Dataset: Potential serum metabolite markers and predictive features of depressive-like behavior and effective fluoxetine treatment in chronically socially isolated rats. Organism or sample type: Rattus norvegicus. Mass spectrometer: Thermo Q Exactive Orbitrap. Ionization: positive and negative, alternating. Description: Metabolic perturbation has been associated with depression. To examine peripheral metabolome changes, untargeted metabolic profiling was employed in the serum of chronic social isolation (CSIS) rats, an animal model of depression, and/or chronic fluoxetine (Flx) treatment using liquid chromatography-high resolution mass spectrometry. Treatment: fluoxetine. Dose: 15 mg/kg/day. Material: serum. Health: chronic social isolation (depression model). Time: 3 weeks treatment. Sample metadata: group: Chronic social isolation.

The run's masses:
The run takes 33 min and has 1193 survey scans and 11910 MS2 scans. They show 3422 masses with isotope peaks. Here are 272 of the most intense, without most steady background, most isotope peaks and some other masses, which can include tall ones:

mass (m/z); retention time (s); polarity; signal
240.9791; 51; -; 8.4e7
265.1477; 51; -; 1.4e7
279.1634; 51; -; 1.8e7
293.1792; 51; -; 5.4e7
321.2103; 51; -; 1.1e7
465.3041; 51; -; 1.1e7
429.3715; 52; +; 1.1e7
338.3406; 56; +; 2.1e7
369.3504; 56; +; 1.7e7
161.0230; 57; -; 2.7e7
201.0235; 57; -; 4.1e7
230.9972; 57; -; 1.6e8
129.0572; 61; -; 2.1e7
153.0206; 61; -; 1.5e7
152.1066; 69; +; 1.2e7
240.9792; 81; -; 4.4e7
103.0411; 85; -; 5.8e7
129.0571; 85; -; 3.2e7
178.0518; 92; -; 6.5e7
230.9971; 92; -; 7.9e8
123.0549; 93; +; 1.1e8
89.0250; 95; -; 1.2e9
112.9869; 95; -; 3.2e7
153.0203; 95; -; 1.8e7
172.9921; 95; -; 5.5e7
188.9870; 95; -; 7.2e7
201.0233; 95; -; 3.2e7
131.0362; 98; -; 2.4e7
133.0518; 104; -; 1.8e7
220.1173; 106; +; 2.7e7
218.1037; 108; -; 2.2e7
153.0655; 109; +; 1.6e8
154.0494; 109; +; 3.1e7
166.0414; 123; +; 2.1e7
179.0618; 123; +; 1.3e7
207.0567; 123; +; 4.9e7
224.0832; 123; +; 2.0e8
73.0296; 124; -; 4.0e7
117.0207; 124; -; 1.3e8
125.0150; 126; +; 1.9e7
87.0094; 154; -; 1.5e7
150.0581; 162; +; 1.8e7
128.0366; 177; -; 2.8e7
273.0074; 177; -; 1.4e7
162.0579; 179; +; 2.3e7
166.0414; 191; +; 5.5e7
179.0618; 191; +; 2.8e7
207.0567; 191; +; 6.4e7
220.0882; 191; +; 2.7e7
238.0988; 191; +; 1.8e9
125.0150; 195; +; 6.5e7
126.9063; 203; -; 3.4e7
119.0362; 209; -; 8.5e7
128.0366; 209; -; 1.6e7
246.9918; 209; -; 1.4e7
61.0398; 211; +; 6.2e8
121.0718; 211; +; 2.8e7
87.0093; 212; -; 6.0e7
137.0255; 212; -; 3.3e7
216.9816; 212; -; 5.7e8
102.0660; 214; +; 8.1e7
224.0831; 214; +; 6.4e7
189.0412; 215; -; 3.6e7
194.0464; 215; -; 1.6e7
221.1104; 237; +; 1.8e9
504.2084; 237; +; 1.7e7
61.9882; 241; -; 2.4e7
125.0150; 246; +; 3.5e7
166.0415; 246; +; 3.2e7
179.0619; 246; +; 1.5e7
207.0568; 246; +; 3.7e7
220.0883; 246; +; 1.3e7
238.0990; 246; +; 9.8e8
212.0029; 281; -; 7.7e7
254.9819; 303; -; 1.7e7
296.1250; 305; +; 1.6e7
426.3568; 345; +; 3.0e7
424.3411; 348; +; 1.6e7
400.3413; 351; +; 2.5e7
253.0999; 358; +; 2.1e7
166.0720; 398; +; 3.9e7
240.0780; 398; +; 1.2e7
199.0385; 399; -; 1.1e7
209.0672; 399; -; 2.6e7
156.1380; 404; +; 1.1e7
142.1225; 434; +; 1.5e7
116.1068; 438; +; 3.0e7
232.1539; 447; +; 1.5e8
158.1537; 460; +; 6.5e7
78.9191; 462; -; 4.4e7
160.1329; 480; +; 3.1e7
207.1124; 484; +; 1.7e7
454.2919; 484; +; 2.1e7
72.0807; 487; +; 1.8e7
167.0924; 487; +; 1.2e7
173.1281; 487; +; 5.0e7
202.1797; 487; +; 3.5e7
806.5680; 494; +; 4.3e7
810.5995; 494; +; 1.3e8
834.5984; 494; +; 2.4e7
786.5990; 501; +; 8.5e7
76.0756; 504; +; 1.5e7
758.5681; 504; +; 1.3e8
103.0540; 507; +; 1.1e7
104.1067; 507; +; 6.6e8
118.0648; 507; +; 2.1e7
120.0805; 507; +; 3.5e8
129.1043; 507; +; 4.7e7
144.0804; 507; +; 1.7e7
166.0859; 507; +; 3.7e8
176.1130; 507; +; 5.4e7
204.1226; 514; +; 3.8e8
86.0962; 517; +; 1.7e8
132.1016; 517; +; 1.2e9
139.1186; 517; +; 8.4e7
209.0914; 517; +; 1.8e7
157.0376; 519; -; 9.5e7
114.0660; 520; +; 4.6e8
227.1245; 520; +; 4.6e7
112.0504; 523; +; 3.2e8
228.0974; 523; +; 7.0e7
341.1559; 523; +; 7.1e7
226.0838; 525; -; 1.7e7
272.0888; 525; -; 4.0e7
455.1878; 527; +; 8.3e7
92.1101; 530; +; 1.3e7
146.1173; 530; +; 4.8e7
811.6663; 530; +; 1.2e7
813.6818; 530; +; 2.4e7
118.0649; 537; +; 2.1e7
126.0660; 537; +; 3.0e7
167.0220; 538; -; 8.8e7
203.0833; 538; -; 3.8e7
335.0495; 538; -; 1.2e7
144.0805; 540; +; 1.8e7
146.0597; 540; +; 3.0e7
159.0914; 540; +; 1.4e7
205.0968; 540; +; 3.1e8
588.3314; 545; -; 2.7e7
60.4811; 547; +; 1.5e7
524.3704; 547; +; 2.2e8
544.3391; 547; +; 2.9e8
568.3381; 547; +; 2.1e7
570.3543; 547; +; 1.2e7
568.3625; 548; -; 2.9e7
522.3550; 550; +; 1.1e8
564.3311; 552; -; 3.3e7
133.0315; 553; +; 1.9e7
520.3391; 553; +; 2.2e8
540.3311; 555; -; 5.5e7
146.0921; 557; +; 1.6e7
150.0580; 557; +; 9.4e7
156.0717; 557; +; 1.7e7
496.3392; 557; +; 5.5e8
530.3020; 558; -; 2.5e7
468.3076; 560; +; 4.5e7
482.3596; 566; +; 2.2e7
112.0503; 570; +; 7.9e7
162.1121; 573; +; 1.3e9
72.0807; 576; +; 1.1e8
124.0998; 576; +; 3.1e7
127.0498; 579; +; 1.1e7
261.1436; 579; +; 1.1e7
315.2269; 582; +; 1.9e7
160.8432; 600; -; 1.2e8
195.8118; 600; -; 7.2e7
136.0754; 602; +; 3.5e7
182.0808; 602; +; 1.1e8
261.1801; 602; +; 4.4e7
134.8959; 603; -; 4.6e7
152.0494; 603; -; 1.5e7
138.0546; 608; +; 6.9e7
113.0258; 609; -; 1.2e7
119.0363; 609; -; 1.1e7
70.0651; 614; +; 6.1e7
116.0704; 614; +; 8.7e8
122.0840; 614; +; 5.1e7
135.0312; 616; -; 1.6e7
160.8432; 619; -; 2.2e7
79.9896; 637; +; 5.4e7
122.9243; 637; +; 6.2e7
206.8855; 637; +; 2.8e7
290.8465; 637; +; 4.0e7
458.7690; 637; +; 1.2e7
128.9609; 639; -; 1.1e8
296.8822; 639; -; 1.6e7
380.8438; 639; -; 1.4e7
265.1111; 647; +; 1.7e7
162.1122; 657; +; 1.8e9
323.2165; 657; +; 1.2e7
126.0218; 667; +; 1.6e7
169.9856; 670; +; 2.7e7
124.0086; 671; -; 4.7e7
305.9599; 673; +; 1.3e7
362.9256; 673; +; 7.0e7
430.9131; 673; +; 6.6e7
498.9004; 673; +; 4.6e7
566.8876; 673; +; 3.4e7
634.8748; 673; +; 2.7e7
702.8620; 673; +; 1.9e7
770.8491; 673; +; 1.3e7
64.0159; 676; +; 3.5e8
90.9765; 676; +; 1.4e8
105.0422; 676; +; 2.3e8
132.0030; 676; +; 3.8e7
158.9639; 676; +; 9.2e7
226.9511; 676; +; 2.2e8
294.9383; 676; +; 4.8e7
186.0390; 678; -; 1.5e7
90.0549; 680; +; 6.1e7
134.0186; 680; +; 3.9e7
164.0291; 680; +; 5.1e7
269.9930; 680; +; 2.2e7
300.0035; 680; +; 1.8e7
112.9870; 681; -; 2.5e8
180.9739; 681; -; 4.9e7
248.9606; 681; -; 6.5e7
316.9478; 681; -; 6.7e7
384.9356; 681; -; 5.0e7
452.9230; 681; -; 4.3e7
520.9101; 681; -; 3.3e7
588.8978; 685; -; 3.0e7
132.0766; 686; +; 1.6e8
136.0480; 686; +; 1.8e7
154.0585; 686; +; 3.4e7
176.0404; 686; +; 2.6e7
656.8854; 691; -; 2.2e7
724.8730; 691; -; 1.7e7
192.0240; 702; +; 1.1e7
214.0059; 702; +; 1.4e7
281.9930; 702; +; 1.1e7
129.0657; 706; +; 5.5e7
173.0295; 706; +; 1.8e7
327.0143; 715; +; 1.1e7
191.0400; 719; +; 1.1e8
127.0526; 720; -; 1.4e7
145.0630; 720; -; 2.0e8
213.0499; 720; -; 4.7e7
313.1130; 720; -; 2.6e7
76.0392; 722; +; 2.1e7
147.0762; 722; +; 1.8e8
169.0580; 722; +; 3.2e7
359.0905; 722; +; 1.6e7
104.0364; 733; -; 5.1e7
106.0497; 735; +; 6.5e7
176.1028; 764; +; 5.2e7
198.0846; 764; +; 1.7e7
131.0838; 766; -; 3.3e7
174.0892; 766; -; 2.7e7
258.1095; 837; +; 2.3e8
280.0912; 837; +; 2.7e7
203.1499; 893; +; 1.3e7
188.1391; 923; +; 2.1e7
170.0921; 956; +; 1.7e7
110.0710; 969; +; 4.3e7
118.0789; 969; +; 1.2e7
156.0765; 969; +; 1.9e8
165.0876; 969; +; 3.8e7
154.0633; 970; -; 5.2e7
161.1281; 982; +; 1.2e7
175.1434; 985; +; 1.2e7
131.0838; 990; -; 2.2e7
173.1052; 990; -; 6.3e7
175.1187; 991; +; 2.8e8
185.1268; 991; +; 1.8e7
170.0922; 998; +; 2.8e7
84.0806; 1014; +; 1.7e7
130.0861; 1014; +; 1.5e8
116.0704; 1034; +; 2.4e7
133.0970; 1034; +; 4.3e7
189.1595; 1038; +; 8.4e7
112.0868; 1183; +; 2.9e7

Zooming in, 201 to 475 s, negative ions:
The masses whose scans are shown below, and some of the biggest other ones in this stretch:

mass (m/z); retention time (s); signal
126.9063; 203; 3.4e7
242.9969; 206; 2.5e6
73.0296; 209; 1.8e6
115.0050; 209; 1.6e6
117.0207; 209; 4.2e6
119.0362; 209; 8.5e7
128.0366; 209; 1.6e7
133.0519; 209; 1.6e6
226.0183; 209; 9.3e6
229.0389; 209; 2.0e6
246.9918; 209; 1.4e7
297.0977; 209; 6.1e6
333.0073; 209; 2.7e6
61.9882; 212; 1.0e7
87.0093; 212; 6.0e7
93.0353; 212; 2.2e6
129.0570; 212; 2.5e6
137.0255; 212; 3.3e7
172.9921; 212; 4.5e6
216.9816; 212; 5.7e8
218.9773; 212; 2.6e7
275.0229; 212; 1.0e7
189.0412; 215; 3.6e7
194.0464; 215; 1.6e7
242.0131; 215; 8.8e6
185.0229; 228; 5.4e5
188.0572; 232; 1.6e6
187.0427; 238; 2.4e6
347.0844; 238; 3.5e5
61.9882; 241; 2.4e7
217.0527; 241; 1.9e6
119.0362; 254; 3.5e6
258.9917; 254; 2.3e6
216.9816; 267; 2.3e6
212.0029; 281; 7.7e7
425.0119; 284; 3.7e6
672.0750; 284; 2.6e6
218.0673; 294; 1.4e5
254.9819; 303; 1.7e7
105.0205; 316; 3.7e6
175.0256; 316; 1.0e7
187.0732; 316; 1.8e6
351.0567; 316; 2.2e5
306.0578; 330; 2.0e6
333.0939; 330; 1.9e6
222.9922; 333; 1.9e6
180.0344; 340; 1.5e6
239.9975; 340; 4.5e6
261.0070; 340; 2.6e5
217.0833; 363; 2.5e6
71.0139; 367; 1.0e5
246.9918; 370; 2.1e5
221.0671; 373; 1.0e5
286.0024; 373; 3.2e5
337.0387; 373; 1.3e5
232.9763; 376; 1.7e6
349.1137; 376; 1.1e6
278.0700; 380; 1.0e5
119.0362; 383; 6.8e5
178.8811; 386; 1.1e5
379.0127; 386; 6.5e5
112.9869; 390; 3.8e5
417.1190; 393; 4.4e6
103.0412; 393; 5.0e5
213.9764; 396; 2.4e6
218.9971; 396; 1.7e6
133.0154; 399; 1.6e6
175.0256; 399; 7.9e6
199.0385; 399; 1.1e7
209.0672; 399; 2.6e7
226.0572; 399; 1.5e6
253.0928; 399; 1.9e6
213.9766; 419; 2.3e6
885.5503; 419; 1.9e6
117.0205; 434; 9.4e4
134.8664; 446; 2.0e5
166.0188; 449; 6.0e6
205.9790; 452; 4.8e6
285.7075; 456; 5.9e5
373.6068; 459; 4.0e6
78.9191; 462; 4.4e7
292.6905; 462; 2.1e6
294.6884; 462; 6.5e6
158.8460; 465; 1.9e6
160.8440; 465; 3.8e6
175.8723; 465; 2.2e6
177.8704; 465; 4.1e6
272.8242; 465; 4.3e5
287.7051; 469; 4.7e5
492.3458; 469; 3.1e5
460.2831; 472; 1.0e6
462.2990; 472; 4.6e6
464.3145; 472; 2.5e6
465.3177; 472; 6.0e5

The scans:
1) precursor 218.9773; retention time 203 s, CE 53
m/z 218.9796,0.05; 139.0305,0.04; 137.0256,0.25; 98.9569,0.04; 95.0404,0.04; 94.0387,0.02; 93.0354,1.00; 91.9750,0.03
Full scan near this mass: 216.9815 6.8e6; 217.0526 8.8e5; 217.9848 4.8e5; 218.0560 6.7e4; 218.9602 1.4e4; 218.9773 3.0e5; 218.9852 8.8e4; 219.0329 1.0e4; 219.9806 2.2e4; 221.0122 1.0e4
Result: Ion formula probably C7H5O6S-. The selected precursor is its M+2 isotope peak. Estimated probability 0.68.

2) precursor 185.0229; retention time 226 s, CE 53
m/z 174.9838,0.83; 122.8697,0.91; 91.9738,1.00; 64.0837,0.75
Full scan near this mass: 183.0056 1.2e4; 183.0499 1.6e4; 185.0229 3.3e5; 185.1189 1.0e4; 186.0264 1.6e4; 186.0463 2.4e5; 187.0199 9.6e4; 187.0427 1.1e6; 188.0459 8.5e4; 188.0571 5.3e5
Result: Likely inorganic or metal-containing ion. Estimated probability 0.65.

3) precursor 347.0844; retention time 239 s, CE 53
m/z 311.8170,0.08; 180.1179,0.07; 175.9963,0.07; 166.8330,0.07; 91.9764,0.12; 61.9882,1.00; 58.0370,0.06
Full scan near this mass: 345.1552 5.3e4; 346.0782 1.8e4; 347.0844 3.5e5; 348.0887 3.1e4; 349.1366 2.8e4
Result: Candidate ion formulas, none certain: C12H19N4O4S2- 0.09.

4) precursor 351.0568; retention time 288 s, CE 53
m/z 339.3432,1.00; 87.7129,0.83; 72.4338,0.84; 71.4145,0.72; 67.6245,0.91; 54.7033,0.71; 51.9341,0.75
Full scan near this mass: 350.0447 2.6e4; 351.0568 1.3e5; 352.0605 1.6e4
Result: Ion formula probably C12H15O12-. Another ion of the same compound would help confirm this. Much of the strong signal is not assigned to this ion.

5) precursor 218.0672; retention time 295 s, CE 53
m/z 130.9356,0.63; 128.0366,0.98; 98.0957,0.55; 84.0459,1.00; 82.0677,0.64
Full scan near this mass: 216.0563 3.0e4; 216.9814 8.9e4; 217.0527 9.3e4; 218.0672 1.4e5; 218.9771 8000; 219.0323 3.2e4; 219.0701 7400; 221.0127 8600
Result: Ion formula probably C8H12NO6-. Estimated probability 0.52.
Possible structures for C8H13NO6 [M-H]- (probability):
- CC(=O)NC1C(=O)OC(CO)C(O)C1O, p=0.37
- none of these, p=0.63

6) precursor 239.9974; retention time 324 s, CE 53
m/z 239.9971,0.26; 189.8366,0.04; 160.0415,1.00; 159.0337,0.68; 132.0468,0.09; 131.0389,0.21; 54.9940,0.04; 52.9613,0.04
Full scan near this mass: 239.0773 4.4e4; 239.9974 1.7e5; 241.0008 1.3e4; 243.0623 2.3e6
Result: Peaks explained: 160.0415 C9H6NO2-, 132.0468 C8H6NO-. Ion formula probably C9H6NO5S-. Estimated probability 0.81.

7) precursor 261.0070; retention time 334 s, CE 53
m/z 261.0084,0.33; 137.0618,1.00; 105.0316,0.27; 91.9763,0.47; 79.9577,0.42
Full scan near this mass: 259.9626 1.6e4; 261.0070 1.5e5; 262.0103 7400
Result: Ion formula probably C9H9O7S-. Estimated probability 0.50.
Possible structures for C9H10O7S [M-H]- (probability):
- Dihydro caffeic acid 3-O-sulfate, O=C(O)CCc1ccc(O)c(OS(=O)(=O)O)c1, p=0.11
- none of these, p=0.89

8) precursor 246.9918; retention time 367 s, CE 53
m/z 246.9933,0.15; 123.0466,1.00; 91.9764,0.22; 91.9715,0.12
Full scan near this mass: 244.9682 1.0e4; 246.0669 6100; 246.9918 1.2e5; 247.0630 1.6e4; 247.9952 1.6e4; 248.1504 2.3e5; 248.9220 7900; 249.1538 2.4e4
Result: Composition C8H7O7S-; not identified further. A better scan would help confirm this.

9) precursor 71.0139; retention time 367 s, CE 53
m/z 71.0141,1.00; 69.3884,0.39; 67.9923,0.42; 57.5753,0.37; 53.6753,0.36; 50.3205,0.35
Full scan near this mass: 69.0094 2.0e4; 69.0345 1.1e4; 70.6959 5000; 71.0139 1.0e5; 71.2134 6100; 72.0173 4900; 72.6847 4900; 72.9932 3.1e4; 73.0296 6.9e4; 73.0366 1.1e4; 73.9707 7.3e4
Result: Ion formula probably C3H3O2-. Another ion of the same compound would help confirm this. Much of the strong signal is not assigned to this ion.

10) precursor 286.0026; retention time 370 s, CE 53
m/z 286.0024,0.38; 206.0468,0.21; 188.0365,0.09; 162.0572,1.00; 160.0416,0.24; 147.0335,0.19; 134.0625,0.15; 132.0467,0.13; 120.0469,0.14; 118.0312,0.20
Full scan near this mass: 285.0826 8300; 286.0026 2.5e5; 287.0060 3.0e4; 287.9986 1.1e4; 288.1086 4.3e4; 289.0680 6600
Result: Assigned product ions: 206.0468 C10H8NO4-, 162.0572 C9H8NO2-, 160.0416 C9H6NO2-, 134.0625 C8H8NO-. Likely formula C10H9NO7S ([M-H]-, ion C10H8NO7S-). Estimated probability 0.72.
Possible structures for C10H9NO7S [M-H]- (probability):
- O=C(O)CC1C(=O)Nc2ccc(OS(=O)(=O)O)cc21 (in silico), p=0.14
- none of these, p=0.86

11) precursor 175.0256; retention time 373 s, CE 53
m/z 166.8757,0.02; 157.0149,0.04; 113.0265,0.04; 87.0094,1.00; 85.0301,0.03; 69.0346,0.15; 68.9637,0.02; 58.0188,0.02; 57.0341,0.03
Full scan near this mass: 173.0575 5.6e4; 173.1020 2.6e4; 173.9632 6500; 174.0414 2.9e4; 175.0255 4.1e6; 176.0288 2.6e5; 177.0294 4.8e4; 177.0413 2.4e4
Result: Possibly a dimer of the ion at 87.0094.

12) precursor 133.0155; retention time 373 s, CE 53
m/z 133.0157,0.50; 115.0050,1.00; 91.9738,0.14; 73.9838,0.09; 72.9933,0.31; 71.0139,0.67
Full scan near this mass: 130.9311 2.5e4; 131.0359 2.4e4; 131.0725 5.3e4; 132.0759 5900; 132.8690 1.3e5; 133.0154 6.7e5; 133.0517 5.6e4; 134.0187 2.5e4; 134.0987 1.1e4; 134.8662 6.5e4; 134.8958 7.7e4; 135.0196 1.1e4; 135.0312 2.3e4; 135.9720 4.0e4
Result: Losses from the precursor: H2O to 115.0050.

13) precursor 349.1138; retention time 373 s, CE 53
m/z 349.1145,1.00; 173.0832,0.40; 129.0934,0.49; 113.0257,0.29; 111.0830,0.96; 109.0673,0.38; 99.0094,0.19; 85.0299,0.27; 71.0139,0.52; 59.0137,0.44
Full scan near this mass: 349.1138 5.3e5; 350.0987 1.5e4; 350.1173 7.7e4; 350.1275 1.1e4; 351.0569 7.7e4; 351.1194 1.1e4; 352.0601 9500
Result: Ion formula probably C14H21O10-. Estimated probability 0.65.
Possible structures for C14H22O10 [M-H]- (probability):
- O=C(O)CCCCCCC(=O)OC1OC(C(=O)O)C(O)C(O)C1O (in silico), p=0.13
- none of these, p=0.87

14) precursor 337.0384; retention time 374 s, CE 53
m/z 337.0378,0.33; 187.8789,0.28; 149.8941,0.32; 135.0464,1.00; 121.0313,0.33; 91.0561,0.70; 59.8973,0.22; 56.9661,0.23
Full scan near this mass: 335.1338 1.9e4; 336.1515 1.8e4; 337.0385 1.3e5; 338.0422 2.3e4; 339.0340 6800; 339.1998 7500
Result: Likely formula C15H14O7S ([M-H]-, ion C15H13O7S-). A better scan would help confirm this. Estimated probability 0.90.

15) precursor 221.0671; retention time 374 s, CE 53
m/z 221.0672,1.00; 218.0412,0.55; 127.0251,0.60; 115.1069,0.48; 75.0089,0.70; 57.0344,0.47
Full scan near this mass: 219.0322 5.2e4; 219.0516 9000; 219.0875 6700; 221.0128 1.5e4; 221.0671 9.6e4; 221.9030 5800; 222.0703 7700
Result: Ion formula probably C8H13O7-. A better scan would help confirm this. Estimated probability 0.72.

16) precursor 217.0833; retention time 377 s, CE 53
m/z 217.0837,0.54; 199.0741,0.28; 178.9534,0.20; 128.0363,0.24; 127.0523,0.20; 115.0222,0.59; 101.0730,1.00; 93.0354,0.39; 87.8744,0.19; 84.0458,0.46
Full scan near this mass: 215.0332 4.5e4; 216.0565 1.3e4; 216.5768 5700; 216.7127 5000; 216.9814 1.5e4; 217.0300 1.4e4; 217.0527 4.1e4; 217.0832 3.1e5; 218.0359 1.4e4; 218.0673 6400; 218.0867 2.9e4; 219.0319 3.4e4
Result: [M-H]- of C8H14N2O5; best candidate, uncertain: N-lactoylglutamine, CC(O)C(=O)NC(CCC(N)=O)C(=O)O. A better scan would help confirm this. Estimated probability 0.62.
Possible structures for C8H14N2O5 [M-H]- (probability):
- N-lactoylglutamine, CC(O)C(=O)NC(CCC(N)=O)C(=O)O, p=0.62
- none of these, p=0.38

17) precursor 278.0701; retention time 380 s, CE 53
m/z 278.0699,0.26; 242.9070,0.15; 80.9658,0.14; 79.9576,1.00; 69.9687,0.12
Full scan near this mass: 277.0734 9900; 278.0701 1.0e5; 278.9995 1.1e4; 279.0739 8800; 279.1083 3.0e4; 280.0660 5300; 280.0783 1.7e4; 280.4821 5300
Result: Ion formula probably C10H16NO6S-. Estimated probability 0.85.
Possible structures for C10H17NO6S [M-H]- (probability):
- O=S(=O)(O)CC(c1ccc[nH]1)C(CO)(CO)CO, p=0.34
- none of these, p=0.66

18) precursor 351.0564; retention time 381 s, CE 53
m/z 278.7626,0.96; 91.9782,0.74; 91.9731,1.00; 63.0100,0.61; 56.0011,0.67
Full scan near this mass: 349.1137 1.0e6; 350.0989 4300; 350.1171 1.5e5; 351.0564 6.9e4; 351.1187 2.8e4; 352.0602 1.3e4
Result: Likely inorganic or metal-containing ion. Estimated probability 0.65.

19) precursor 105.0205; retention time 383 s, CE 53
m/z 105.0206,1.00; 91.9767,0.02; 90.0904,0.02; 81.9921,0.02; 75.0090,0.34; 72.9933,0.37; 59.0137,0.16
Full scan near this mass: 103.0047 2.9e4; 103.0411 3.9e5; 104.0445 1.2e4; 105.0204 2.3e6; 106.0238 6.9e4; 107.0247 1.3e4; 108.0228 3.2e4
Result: Unknown.

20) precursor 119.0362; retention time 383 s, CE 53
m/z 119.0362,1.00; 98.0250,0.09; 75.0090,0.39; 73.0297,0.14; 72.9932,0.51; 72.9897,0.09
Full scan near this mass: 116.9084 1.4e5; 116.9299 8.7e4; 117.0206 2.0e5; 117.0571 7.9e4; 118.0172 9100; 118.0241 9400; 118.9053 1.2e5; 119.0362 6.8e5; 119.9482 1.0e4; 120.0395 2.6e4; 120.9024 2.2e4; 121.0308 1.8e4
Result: No confident match or formula.

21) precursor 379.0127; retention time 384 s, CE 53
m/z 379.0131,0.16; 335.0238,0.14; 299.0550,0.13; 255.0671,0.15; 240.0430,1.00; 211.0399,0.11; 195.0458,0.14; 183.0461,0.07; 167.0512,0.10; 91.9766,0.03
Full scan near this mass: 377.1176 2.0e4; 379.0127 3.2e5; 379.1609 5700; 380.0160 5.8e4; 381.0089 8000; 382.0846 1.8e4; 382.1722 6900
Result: Likely formula C16H12O9S ([M-H]-, ion C16H11O9S-). Estimated probability 0.79.

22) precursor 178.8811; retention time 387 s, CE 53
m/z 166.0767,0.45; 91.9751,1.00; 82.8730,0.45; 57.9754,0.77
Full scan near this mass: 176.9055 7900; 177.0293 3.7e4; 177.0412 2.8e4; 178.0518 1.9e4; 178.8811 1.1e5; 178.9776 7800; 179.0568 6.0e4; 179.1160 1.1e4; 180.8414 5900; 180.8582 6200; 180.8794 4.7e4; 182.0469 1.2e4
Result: Likely inorganic or metal-containing ion. Estimated probability 0.65.

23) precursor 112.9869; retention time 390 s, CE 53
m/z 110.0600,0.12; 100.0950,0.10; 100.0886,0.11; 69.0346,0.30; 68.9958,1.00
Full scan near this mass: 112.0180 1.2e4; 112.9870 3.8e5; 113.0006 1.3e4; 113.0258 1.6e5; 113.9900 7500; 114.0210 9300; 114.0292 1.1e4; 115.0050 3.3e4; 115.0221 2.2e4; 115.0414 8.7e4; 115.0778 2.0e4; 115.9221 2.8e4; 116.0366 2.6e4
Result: No confident match or formula.

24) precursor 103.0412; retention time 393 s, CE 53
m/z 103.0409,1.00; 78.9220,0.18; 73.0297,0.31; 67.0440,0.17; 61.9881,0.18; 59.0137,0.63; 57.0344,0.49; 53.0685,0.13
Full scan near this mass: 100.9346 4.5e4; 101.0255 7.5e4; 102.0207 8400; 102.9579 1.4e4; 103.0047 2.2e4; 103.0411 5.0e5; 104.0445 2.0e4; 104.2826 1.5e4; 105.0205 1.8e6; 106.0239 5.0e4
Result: No confident match or formula.

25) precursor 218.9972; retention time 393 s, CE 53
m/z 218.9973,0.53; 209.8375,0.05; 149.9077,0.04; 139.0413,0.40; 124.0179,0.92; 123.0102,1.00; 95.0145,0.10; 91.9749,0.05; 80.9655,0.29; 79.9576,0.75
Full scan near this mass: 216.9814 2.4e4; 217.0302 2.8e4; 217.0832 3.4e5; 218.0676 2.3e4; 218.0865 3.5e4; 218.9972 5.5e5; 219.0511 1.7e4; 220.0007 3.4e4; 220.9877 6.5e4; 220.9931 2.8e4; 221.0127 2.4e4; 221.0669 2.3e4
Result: Fragment formulas: 139.0413 C7H7O3-, 95.0145 C5H3O2-, 80.9655 HO3S-. Likely formula C7H8O6S ([M-H]-, ion C7H7O6S-). Estimated probability 0.94. Likely class: Organic sulfuric acids and derivatives.
Possible structures for C7H8O6S [M-H]- (probability):
- (4-hydroxy-2-methoxyphenyl) hydrogen sulfate, COc1cc(O)ccc1OS(=O)(=O)O, p=0.14
- COc1cc(OS(=O)(=O)O)ccc1O (in silico), p=0.09
- none of these, p=0.77

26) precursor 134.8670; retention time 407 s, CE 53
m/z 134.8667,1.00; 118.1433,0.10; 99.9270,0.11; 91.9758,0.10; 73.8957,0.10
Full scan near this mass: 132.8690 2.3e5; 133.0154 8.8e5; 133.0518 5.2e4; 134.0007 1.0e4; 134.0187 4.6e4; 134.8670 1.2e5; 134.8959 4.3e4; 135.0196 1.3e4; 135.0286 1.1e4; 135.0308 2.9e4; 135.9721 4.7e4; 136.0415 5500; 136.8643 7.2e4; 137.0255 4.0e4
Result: Likely inorganic or metal-containing ion. Estimated probability 0.65.

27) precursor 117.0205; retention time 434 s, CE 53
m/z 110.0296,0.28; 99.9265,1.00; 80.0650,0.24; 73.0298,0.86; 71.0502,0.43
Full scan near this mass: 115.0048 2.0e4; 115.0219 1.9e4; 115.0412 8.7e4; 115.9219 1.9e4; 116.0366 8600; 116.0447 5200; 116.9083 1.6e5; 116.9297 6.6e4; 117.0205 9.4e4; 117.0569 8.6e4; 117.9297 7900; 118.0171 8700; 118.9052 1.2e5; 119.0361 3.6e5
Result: No annotation. The spectrum may be mixed.

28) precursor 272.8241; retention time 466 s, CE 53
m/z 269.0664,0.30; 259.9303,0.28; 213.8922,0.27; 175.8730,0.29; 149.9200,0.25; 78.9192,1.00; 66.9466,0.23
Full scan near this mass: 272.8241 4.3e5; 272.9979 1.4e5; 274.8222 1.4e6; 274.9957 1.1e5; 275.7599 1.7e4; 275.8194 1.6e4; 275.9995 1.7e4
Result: Likely inorganic or metal-containing ion. Estimated probability 0.65.

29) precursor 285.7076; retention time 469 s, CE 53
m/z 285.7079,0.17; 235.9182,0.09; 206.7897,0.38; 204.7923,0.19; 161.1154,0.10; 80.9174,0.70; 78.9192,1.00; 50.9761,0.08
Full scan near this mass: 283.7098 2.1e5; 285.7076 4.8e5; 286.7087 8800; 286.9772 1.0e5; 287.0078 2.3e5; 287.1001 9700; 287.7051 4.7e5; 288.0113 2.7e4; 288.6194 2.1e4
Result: Likely inorganic or metal-containing ion. Estimated probability 0.80.

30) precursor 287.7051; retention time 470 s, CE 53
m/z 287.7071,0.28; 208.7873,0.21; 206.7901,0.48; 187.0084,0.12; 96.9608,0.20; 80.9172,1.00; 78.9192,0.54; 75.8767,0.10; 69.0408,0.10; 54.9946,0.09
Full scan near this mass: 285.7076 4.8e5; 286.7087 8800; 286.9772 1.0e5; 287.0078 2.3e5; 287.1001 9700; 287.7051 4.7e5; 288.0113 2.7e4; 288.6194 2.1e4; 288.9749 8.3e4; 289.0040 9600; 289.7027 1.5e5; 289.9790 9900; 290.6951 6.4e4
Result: Likely inorganic or metal-containing ion. Estimated probability 0.80.

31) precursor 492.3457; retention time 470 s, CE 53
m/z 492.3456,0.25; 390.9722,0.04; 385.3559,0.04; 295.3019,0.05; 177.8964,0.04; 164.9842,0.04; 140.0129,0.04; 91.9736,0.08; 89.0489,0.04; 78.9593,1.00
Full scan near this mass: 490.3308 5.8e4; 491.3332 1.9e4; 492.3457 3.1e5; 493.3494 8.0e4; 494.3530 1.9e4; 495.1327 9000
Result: Tentatively the lipid LPE O-20:1 (C25H52NO6P, [M-H]-). A better scan would help confirm this. Estimated probability 0.50.

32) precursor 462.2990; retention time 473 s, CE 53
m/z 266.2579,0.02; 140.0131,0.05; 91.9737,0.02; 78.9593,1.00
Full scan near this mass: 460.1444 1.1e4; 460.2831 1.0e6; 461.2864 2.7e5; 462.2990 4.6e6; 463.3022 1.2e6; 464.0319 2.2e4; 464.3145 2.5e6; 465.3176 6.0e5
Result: Probably LPE O-18:2, C23H46NO6P, as [M-H]-. Estimated probability 0.79.

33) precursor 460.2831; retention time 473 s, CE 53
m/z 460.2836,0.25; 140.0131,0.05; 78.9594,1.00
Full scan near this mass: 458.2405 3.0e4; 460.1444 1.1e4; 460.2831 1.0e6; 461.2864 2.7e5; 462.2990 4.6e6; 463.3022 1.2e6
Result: Assigned ions: 140.0131 C2H7NO4P-, 78.9594 O3P-. Ion formula probably C23H43NO6P-. Estimated probability 0.66.

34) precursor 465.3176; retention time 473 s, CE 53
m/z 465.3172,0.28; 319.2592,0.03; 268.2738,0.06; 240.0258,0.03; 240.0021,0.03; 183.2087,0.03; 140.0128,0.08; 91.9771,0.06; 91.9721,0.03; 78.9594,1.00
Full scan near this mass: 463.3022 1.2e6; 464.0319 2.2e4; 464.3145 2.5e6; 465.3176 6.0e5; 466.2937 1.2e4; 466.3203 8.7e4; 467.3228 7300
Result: Tentatively the lipid LPE O-18:1 (C23H48NO6P, [M-H]-). The selected precursor is its M+1 isotope peak. Estimated probability 0.57.

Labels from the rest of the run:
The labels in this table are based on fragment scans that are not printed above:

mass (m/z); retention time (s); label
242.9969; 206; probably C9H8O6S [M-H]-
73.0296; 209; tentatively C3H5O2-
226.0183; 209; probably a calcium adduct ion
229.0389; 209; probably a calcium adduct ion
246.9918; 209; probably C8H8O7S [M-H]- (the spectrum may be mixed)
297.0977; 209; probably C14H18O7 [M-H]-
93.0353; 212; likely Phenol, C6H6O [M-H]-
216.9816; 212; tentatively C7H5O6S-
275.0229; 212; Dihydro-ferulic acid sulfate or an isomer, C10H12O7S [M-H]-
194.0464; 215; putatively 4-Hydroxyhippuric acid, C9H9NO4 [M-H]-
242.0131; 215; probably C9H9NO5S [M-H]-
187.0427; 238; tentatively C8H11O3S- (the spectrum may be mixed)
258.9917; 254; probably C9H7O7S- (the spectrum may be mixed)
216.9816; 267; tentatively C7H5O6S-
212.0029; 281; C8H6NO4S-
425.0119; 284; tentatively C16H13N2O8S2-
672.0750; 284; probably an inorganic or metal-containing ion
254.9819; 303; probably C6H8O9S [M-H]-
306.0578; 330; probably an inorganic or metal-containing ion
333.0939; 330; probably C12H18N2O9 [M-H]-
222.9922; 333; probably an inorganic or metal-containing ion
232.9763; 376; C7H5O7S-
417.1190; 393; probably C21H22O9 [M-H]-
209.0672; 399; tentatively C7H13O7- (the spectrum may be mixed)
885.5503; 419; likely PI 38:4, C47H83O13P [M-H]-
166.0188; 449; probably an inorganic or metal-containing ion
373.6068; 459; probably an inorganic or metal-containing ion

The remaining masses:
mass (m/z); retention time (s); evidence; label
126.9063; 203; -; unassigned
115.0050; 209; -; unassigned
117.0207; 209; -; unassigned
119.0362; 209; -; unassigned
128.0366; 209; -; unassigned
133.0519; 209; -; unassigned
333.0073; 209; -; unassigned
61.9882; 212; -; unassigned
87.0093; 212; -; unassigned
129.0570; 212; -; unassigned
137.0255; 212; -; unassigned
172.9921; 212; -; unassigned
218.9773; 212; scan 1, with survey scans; probably an isotope peak of 216.9816
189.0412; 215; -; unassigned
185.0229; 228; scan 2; probably an inorganic or metal-containing ion
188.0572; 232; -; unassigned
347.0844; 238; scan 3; unassigned
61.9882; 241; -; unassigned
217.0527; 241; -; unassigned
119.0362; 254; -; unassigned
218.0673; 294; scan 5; tentatively C8H12NO6-
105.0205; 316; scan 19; unassigned
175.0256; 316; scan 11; unassigned
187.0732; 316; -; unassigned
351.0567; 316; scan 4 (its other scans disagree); tentatively C12H15O12- (the spectrum may be mixed)
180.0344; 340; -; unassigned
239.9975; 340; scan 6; tentatively C9H6NO5S-
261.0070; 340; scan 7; tentatively C9H9O7S-
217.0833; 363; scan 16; tentatively N-lactoylglutamine, C8H14N2O5 [M-H]-
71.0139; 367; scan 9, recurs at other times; tentatively C3H3O2- (the spectrum may be mixed) (perhaps background, or a peak's tail)
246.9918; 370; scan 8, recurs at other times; probably C8H7O7S- (perhaps background, or a peak's tail)
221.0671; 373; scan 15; tentatively C8H13O7-
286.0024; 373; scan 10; probably C10H9NO7S [M-H]-
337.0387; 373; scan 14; probably C15H14O7S [M-H]-
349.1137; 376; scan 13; tentatively C14H21O10-
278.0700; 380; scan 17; tentatively C10H16NO6S-
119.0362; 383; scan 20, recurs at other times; unassigned (perhaps background, or a peak's tail)
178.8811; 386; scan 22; probably an inorganic or metal-containing ion
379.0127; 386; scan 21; probably C16H12O9S [M-H]-
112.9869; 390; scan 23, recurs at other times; unassigned (perhaps background, or a peak's tail)
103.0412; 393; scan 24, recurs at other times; unassigned (perhaps background, or a peak's tail)
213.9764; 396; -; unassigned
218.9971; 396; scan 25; probably C7H8O6S [M-H]-
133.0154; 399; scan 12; unassigned
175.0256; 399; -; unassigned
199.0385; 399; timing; probably [M+Cl]- of the molecule that gives 209.0672 (tentatively C6H12O5)
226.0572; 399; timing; probably [M+NO3]- of the molecule that gives 209.0672 (tentatively C6H12O5)
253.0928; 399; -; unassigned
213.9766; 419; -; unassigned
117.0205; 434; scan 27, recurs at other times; unassigned (perhaps background, or a peak's tail)
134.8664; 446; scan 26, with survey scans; probably an isotope peak of 132.8690
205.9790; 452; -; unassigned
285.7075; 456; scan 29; probably an inorganic or metal-containing ion
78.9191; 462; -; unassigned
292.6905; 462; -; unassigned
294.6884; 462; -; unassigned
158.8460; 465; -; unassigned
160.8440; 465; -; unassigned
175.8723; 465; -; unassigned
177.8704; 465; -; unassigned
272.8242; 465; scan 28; probably an inorganic or metal-containing ion
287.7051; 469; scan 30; probably an inorganic or metal-containing ion
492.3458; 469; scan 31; tentatively LPE O-20:1, C25H52NO6P [M-H]-
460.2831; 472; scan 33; tentatively C23H43NO6P-
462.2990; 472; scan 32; likely LPE O-18:2, C23H46NO6P [M-H]-
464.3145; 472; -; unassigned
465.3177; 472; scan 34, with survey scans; probably an isotope peak of 464.3145

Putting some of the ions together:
- At 399 s, 3 masses probably come from one molecule, C6H12O5: 209.0672 [M+HCOO]-, 199.0385 [M+Cl]- and 226.0572 [M+NO3]-.